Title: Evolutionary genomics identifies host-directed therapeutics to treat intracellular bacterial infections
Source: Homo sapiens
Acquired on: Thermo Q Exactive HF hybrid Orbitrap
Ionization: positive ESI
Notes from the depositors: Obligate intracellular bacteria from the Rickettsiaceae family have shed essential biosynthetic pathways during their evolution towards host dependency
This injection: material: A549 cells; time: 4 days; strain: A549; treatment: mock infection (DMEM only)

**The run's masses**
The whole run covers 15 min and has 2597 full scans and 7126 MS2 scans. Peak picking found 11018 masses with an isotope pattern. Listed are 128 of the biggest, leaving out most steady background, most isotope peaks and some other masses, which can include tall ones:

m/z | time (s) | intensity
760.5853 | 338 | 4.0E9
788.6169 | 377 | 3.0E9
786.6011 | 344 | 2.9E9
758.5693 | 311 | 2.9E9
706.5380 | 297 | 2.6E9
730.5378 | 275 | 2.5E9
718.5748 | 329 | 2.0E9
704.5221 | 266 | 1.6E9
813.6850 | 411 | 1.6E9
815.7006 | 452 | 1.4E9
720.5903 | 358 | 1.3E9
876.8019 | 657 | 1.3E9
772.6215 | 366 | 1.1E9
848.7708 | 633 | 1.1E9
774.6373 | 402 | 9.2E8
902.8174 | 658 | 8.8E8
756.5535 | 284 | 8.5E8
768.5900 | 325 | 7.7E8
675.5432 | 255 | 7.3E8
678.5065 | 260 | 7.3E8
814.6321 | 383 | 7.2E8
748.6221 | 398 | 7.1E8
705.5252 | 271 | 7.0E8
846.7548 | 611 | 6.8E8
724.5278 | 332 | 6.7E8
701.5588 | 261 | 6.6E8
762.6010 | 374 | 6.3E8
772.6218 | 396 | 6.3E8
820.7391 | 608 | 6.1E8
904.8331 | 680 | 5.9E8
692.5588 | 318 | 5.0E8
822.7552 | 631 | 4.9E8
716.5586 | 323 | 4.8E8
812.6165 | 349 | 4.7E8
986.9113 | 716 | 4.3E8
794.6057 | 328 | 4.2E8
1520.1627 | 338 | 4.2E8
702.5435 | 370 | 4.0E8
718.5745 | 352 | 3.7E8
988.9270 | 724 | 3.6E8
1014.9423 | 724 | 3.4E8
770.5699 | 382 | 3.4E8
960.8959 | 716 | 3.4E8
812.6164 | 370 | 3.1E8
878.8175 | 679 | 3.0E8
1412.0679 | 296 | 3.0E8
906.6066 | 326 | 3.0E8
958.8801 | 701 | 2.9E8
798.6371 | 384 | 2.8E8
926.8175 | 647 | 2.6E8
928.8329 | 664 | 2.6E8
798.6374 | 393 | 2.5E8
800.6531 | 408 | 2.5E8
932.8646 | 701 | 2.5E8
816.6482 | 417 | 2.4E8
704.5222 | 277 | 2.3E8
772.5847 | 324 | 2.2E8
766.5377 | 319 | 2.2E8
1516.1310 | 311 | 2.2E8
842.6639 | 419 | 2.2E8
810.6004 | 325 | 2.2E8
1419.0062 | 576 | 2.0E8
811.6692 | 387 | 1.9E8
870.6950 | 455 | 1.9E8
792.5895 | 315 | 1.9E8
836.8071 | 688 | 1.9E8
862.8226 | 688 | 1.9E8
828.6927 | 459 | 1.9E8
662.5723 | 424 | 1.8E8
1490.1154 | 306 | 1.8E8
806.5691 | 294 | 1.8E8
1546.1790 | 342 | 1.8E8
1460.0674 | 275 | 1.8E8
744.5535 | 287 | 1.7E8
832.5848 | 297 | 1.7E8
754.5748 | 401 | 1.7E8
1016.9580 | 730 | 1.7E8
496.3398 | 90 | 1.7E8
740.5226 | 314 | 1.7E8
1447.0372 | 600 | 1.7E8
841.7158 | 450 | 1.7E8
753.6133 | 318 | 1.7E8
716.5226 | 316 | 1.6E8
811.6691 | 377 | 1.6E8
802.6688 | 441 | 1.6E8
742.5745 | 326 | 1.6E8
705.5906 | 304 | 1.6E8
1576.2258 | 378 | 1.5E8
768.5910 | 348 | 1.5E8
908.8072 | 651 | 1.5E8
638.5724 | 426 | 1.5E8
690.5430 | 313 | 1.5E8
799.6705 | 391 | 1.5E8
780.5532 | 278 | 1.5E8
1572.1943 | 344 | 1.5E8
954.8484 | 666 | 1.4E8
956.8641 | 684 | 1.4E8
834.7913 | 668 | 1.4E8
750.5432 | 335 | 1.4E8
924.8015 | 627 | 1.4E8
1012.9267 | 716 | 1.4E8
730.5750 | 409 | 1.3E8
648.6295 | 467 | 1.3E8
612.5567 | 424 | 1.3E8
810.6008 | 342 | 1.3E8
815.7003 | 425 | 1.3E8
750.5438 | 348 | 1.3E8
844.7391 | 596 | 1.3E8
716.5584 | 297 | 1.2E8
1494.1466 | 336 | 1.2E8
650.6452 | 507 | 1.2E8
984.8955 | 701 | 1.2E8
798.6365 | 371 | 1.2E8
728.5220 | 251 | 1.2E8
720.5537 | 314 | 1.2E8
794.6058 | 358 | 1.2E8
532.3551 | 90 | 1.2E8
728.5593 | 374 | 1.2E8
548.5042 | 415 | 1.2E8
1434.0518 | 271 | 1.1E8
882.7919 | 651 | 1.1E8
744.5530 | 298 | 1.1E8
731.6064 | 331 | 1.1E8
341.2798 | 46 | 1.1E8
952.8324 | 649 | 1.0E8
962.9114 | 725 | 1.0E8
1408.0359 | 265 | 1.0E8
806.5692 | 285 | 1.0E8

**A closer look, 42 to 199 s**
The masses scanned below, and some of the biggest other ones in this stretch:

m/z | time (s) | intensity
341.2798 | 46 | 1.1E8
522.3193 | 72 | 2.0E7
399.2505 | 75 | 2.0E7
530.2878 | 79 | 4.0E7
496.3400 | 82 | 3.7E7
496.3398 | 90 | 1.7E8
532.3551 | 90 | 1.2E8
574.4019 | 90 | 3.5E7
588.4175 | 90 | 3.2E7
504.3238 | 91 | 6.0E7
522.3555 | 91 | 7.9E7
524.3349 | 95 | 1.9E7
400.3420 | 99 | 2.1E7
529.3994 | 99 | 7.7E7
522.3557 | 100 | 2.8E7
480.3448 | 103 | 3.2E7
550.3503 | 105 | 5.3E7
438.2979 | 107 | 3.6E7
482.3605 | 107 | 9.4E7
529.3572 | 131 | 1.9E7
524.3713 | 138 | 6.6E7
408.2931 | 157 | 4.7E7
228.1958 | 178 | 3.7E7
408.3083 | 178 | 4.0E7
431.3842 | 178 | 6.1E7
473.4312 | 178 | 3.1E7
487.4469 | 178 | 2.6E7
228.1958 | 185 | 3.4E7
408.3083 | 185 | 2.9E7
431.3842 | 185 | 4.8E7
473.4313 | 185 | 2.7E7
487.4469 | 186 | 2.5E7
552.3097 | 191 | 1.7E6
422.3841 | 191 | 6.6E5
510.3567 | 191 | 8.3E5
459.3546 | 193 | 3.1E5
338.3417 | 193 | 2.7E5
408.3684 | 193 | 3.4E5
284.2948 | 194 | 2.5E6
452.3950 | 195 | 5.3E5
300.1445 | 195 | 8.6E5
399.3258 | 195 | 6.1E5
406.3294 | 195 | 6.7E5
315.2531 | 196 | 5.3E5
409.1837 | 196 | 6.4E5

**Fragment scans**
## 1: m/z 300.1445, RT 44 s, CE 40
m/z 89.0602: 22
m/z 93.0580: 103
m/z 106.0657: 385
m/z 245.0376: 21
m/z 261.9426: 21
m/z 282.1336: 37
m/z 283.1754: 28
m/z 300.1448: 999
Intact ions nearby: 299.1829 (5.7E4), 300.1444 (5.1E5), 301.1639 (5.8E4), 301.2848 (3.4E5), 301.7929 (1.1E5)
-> Ranked ion formulas (unconfirmed): C14H22NO6+, score 0.89. If right, neutral C14H21NO6, [M+H]+. Under C14H22NO6+: peaks explained: 106.0657 C7H8N+, 89.0602 C4H9O2+. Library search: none.

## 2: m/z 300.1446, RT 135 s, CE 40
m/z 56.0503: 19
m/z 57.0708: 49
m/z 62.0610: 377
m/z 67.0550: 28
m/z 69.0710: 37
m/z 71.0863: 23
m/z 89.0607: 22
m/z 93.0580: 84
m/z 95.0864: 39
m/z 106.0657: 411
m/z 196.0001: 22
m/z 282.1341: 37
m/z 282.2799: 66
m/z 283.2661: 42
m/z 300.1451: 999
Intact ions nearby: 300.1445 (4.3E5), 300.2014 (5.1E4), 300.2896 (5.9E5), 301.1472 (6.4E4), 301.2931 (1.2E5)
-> Ion formula probably C14H22NO6+. The call may need more than this one scan. Confidence 0.83. The spectrum may be mixed.
Assigned peaks: 56.0503 = C3H6N+; 57.0708 = C4H9+; 62.0610 = C2H8NO+; 67.0550 = C5H7+; 69.0710 = C5H9+; 71.0863 = C5H11+; 89.0607 = C4H9O2+; 93.0580 = C6H7N+•; 95.0864 = C7H11+; 106.0657 = C7H8N+; 300.1451 = C14H22NO6+ (precursor)

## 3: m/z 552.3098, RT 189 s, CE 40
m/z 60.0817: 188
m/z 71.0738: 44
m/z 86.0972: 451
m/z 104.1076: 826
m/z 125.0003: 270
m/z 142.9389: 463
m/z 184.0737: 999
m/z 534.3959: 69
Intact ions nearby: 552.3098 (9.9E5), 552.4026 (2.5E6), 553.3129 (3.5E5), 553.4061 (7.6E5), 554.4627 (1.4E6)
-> Fragments with one fitting formula: 104.1076 C5H14NO+, 86.0972 C5H12N+, 60.0817 C3H10N+. Possible markers: 104.1076 (choline). Formula: undetermined. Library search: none. The spectrum may be mixed.

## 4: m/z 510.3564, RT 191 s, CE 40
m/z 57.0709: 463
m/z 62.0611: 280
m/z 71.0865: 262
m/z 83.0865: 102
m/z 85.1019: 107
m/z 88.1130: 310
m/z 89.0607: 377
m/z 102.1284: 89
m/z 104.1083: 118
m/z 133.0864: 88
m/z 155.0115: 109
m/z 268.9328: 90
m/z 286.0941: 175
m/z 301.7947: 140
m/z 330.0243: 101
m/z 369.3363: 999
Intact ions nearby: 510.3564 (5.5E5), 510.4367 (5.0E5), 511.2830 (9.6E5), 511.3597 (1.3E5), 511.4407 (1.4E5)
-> The ion is C25H53NO7P+. Confidence 0.92. Likely class: Glycerophospholipids. The spectrum may be mixed.
Assigned peaks: 57.0709 = C4H9+; 62.0611 = C2H8NO+; 71.0865 = C5H11+; 83.0865 = C6H11+; 85.1019 = C6H13+; 88.1130 = C5H14N+; 102.1284 = C6H16N+; 104.1083 = C5H14NO+; 155.0115 = C3H8O5P+

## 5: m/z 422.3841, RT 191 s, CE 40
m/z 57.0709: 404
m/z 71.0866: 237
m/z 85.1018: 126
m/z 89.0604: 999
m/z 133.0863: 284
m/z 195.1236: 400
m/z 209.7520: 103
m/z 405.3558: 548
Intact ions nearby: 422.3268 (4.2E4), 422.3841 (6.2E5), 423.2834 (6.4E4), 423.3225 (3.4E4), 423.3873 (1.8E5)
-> [M+NH4]+ of C23H48O5; probably 2-[2-[2-(2-pentadecoxyethoxy)ethoxy]ethoxy]ethanol, CCCCCCCCCCCCCCCOCCOCCOCCOCCO or a near isomer. Confidence 0.71. Likely class: Organooxygen compounds.
Assigned peaks: 57.0709 = C4H9+; 71.0866 = C5H11+; 85.1018 = C6H13+; 195.1236 = C8H19O5+

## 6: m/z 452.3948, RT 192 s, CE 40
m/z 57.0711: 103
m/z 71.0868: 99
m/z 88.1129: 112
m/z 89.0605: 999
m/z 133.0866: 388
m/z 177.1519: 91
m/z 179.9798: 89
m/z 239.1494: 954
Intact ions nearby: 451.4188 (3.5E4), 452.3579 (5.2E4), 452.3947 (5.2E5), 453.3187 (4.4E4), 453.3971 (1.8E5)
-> [M+NH4]+ of C24H50O6; probably CCCCCCCCCCCCCCOCCOCCOCCOCCOCCO or a near isomer. Confidence 0.74. Likely class: Organooxygen compounds.
Assigned peaks: 57.0711 = C4H9+; 71.0868 = C5H11+

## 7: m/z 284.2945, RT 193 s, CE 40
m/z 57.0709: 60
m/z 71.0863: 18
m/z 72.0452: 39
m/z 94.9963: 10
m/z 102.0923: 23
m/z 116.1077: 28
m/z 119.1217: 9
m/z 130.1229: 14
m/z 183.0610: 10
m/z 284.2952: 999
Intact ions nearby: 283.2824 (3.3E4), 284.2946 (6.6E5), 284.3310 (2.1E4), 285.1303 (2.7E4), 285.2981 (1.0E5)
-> Tentatively N,N-dimethylhexadecanamide, CCCCCCCCCCCCCCCC(=O)N(C)C or a related isomer (C18H37NO, [M+H]+). Confidence 0.61. Likely class: Fatty Acyls.
Assigned peaks: 57.0709 = C4H9+; 71.0863 = C5H11+; 72.0452 = C3H6NO+; 102.0923 = C5H12NO+; 116.1077 = C6H14NO+; 130.1229 = C7H16NO+; 284.2952 = C18H38NO+ (precursor)

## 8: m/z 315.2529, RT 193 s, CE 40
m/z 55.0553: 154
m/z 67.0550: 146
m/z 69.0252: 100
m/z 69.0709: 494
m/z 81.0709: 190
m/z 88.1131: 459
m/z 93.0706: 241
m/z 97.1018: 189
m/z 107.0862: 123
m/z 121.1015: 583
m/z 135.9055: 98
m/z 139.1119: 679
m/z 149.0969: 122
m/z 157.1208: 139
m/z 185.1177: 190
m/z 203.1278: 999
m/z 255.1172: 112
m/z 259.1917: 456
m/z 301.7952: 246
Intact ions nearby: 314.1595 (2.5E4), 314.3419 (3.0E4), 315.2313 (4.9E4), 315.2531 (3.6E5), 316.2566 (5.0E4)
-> [M+H]+ of C18H34O4; best candidate, uncertain: Dibutyl sebacate, CCCCOC(=O)CCCCCCCCC(=O)OCCCC. Confidence 0.68. Likely class: Fatty Acyls.
Ranked candidates for C18H34O4 [M+H]+: Dibutyl sebacate, CCCCOC(=O)CCCCCCCCC(=O)OCCCC: 68%; 1-O-butyl 10-O-(2-methylpropyl) decanedioate, CCCCOC(=O)CCCCCCCCC(=O)OCC(C)C: 4%; none of these: 28%
Assigned peaks: 55.0553 = C4H7+; 67.0550 = C5H7+; 69.0709 = C5H9+; 81.0709 = C6H9+; 93.0706 = C7H9+; 97.1018 = C7H13+; 107.0862 = C8H11+; 121.1015 = C9H13+; 139.1119 = C9H15O+; 149.0969 = C10H13O+; 185.1177 = C10H17O3+; 259.1917 = C14H27O4+

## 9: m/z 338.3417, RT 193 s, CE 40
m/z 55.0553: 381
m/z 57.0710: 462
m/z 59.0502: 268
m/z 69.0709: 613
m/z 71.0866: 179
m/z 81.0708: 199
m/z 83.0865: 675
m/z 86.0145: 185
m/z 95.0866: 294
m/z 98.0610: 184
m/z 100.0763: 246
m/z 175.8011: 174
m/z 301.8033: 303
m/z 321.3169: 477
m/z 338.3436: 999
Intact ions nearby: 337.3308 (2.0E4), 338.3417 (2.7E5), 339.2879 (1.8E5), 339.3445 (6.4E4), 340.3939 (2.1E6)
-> The ion is C22H44NO+. Confidence 1.00.
Assigned peaks: 55.0553 = C4H7+; 57.0710 = C4H9+; 59.0502 = C3H7O+; 69.0709 = C5H9+; 71.0866 = C5H11+; 81.0708 = C6H9+; 83.0865 = C6H11+; 95.0866 = C7H11+; 98.0610 = C5H8NO+; 100.0763 = C5H10NO+; 321.3169 = C22H41O+; 338.3436 = C22H44NO+ (precursor)

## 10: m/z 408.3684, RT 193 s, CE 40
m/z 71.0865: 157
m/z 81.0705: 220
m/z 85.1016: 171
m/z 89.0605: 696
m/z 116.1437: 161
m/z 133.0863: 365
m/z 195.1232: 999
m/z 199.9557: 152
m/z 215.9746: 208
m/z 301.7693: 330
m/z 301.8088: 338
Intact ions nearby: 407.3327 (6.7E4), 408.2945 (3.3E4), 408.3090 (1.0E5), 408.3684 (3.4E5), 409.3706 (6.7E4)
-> Likely formula C22H46O5 ([M+NH4]+, ion C22H50NO5+). Confidence 0.72.
Ranked candidates for C22H46O5 [M+NH4]+: 2-[2-[2-(2-tetradecoxyethoxy)ethoxy]ethoxy]ethanol, CCCCCCCCCCCCCCOCCOCCOCCOCCO: 40%; none of these: 60%
Assigned peaks: 71.0865 = C5H11+; 81.0705 = C6H9+; 85.1016 = C6H13+; 195.1232 = C8H19O5+

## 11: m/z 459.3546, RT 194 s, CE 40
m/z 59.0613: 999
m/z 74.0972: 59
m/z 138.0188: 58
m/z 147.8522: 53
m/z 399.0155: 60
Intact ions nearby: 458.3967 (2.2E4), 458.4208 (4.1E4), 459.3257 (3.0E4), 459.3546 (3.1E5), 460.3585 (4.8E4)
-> Fragments with one fitting formula: 74.0972 C4H12N+, 59.0613 C2H7N2+. Formula: undetermined. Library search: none.

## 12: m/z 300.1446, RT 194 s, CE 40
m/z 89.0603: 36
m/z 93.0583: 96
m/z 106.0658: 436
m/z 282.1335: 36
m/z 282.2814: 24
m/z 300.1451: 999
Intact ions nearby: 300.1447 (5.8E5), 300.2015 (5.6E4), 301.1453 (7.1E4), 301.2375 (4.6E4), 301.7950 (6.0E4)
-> Ranked ion formulas (unconfirmed): C14H22NO6+, score 0.91. If right, neutral C14H21NO6, [M+H]+. Under C14H22NO6+: fragments: 106.0658 C7H8N+, 89.0603 C4H9O2+. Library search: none.

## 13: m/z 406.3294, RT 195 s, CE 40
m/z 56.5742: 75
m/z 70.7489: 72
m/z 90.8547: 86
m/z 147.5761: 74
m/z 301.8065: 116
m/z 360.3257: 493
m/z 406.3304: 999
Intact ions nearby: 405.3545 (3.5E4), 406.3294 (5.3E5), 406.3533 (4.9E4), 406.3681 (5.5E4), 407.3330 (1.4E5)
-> Ion formula probably C23H45NNaO3+. Confidence 0.73.
Assigned peaks: 360.3257 = C22H43NNaO+; 406.3304 = C23H45NNaO3+ (precursor)

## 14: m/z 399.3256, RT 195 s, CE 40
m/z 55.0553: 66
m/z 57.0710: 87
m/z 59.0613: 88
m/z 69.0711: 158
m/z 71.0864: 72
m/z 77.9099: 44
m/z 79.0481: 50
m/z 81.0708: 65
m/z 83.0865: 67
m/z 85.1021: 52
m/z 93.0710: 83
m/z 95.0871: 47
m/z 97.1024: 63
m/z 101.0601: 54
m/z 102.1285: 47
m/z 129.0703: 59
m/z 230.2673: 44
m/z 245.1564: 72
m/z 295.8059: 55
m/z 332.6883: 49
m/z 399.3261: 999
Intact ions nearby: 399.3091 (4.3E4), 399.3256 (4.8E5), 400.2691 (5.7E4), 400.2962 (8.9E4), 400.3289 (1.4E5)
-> Ion formula probably C27H43O2+. Confidence 0.75.
Ranked candidates for C27H42O2 [M+H]+: CCCCCC1CCC(C(=O)Oc2ccc(C3CCC(CCC)CC3)cc2)CC1: 12%; CCCCCC1CCC(C2CCC(C(=O)Oc3ccc(CCC)cc3)CC2)CC1: 7%; CCCCCCC1CCC(C2CCC(C(=O)Oc3ccc(CC)cc3)CC2)CC1: 3%; none of these: 78%
Assigned peaks: 55.0553 = C4H7+; 57.0710 = C4H9+; 69.0711 = C5H9+; 71.0864 = C5H11+; 81.0708 = C6H9+; 83.0865 = C6H11+; 85.1021 = C6H13+; 93.0710 = C7H9+; 95.0871 = C7H11+; 97.1024 = C7H13+; 101.0601 = C5H9O2+; 129.0703 = C10H9+; 399.3261 = C27H43O2+ (precursor)

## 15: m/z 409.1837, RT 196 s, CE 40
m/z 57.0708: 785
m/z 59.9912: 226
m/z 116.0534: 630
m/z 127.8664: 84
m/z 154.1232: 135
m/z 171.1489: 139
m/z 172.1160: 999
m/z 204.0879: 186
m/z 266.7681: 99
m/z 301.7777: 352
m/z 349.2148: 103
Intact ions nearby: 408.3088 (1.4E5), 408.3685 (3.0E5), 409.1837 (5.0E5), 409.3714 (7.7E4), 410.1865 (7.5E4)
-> Fragments with one fitting formula: 154.1232 C9H16NO+, 57.0708 C4H9+. Formula: undetermined. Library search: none.

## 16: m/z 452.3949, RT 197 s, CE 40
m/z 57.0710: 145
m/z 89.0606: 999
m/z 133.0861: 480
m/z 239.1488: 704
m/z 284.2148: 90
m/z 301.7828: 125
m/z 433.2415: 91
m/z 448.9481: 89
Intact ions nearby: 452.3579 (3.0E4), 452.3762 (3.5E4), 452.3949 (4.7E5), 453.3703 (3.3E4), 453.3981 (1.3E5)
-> Likely formula C24H50O6 ([M+NH4]+, ion C24H54NO6+). Confidence 0.90. Likely class: Organooxygen compounds. This scan alone may not settle the call.
Ranked candidates for C24H50O6 [M+NH4]+: CCCCCCCCCCCCCCOCCOCCOCCOCCOCCO: 46%; none of these: 54%
Assigned peaks: 57.0710 = C4H9+

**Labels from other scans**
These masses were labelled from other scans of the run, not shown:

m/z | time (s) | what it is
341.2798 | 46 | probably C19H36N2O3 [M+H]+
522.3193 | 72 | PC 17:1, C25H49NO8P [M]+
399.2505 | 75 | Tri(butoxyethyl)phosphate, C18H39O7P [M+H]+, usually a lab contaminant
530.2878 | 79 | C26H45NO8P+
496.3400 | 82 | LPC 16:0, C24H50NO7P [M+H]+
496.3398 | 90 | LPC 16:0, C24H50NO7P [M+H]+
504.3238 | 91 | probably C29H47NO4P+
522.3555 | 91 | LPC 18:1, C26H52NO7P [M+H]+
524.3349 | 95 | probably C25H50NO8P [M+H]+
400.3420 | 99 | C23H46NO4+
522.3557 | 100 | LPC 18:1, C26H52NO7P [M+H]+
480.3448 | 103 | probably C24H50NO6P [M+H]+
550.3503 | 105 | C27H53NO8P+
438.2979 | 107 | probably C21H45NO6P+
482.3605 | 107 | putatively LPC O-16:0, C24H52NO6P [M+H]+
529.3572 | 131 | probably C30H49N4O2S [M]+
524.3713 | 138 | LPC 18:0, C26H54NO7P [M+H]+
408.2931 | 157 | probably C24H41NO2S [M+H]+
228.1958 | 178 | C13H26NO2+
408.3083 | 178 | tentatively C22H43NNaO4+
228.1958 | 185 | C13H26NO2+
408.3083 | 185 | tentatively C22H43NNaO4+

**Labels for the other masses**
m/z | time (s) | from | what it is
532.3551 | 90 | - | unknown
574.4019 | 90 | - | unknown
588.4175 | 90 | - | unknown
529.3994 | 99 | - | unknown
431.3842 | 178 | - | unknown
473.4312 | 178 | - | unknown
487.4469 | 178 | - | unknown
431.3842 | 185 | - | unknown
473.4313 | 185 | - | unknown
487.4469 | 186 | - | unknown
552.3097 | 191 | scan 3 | unknown
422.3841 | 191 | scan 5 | likely 2-[2-[2-(2-pentadecoxyethoxy)ethoxy]ethoxy]ethanol or an isomer, C23H48O5 [M+NH4]+, usually a lab contaminant
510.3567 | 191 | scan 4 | C25H53NO7P+ (the spectrum may be mixed)
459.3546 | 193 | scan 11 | unknown
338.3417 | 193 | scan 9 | C22H44NO+
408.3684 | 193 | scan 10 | probably C22H46O5 [M+NH4]+
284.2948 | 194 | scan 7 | tentatively N,N-dimethylhexadecanamide or an isomer, C18H37NO [M+H]+, usually a lab contaminant
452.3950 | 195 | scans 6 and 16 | likely CCCCCCCCCCCCCCOCCOCCOCCOCCOCCO or an isomer, C24H50O6 [M+NH4]+, usually a lab contaminant
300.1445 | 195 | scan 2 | tentatively C14H22NO6+ (the spectrum may be mixed)
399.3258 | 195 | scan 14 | tentatively C27H43O2+
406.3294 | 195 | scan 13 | tentatively C23H45NNaO3+
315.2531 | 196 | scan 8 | tentatively Dibutyl sebacate, C18H34O4 [M+H]+, usually a lab contaminant
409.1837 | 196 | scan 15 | unknown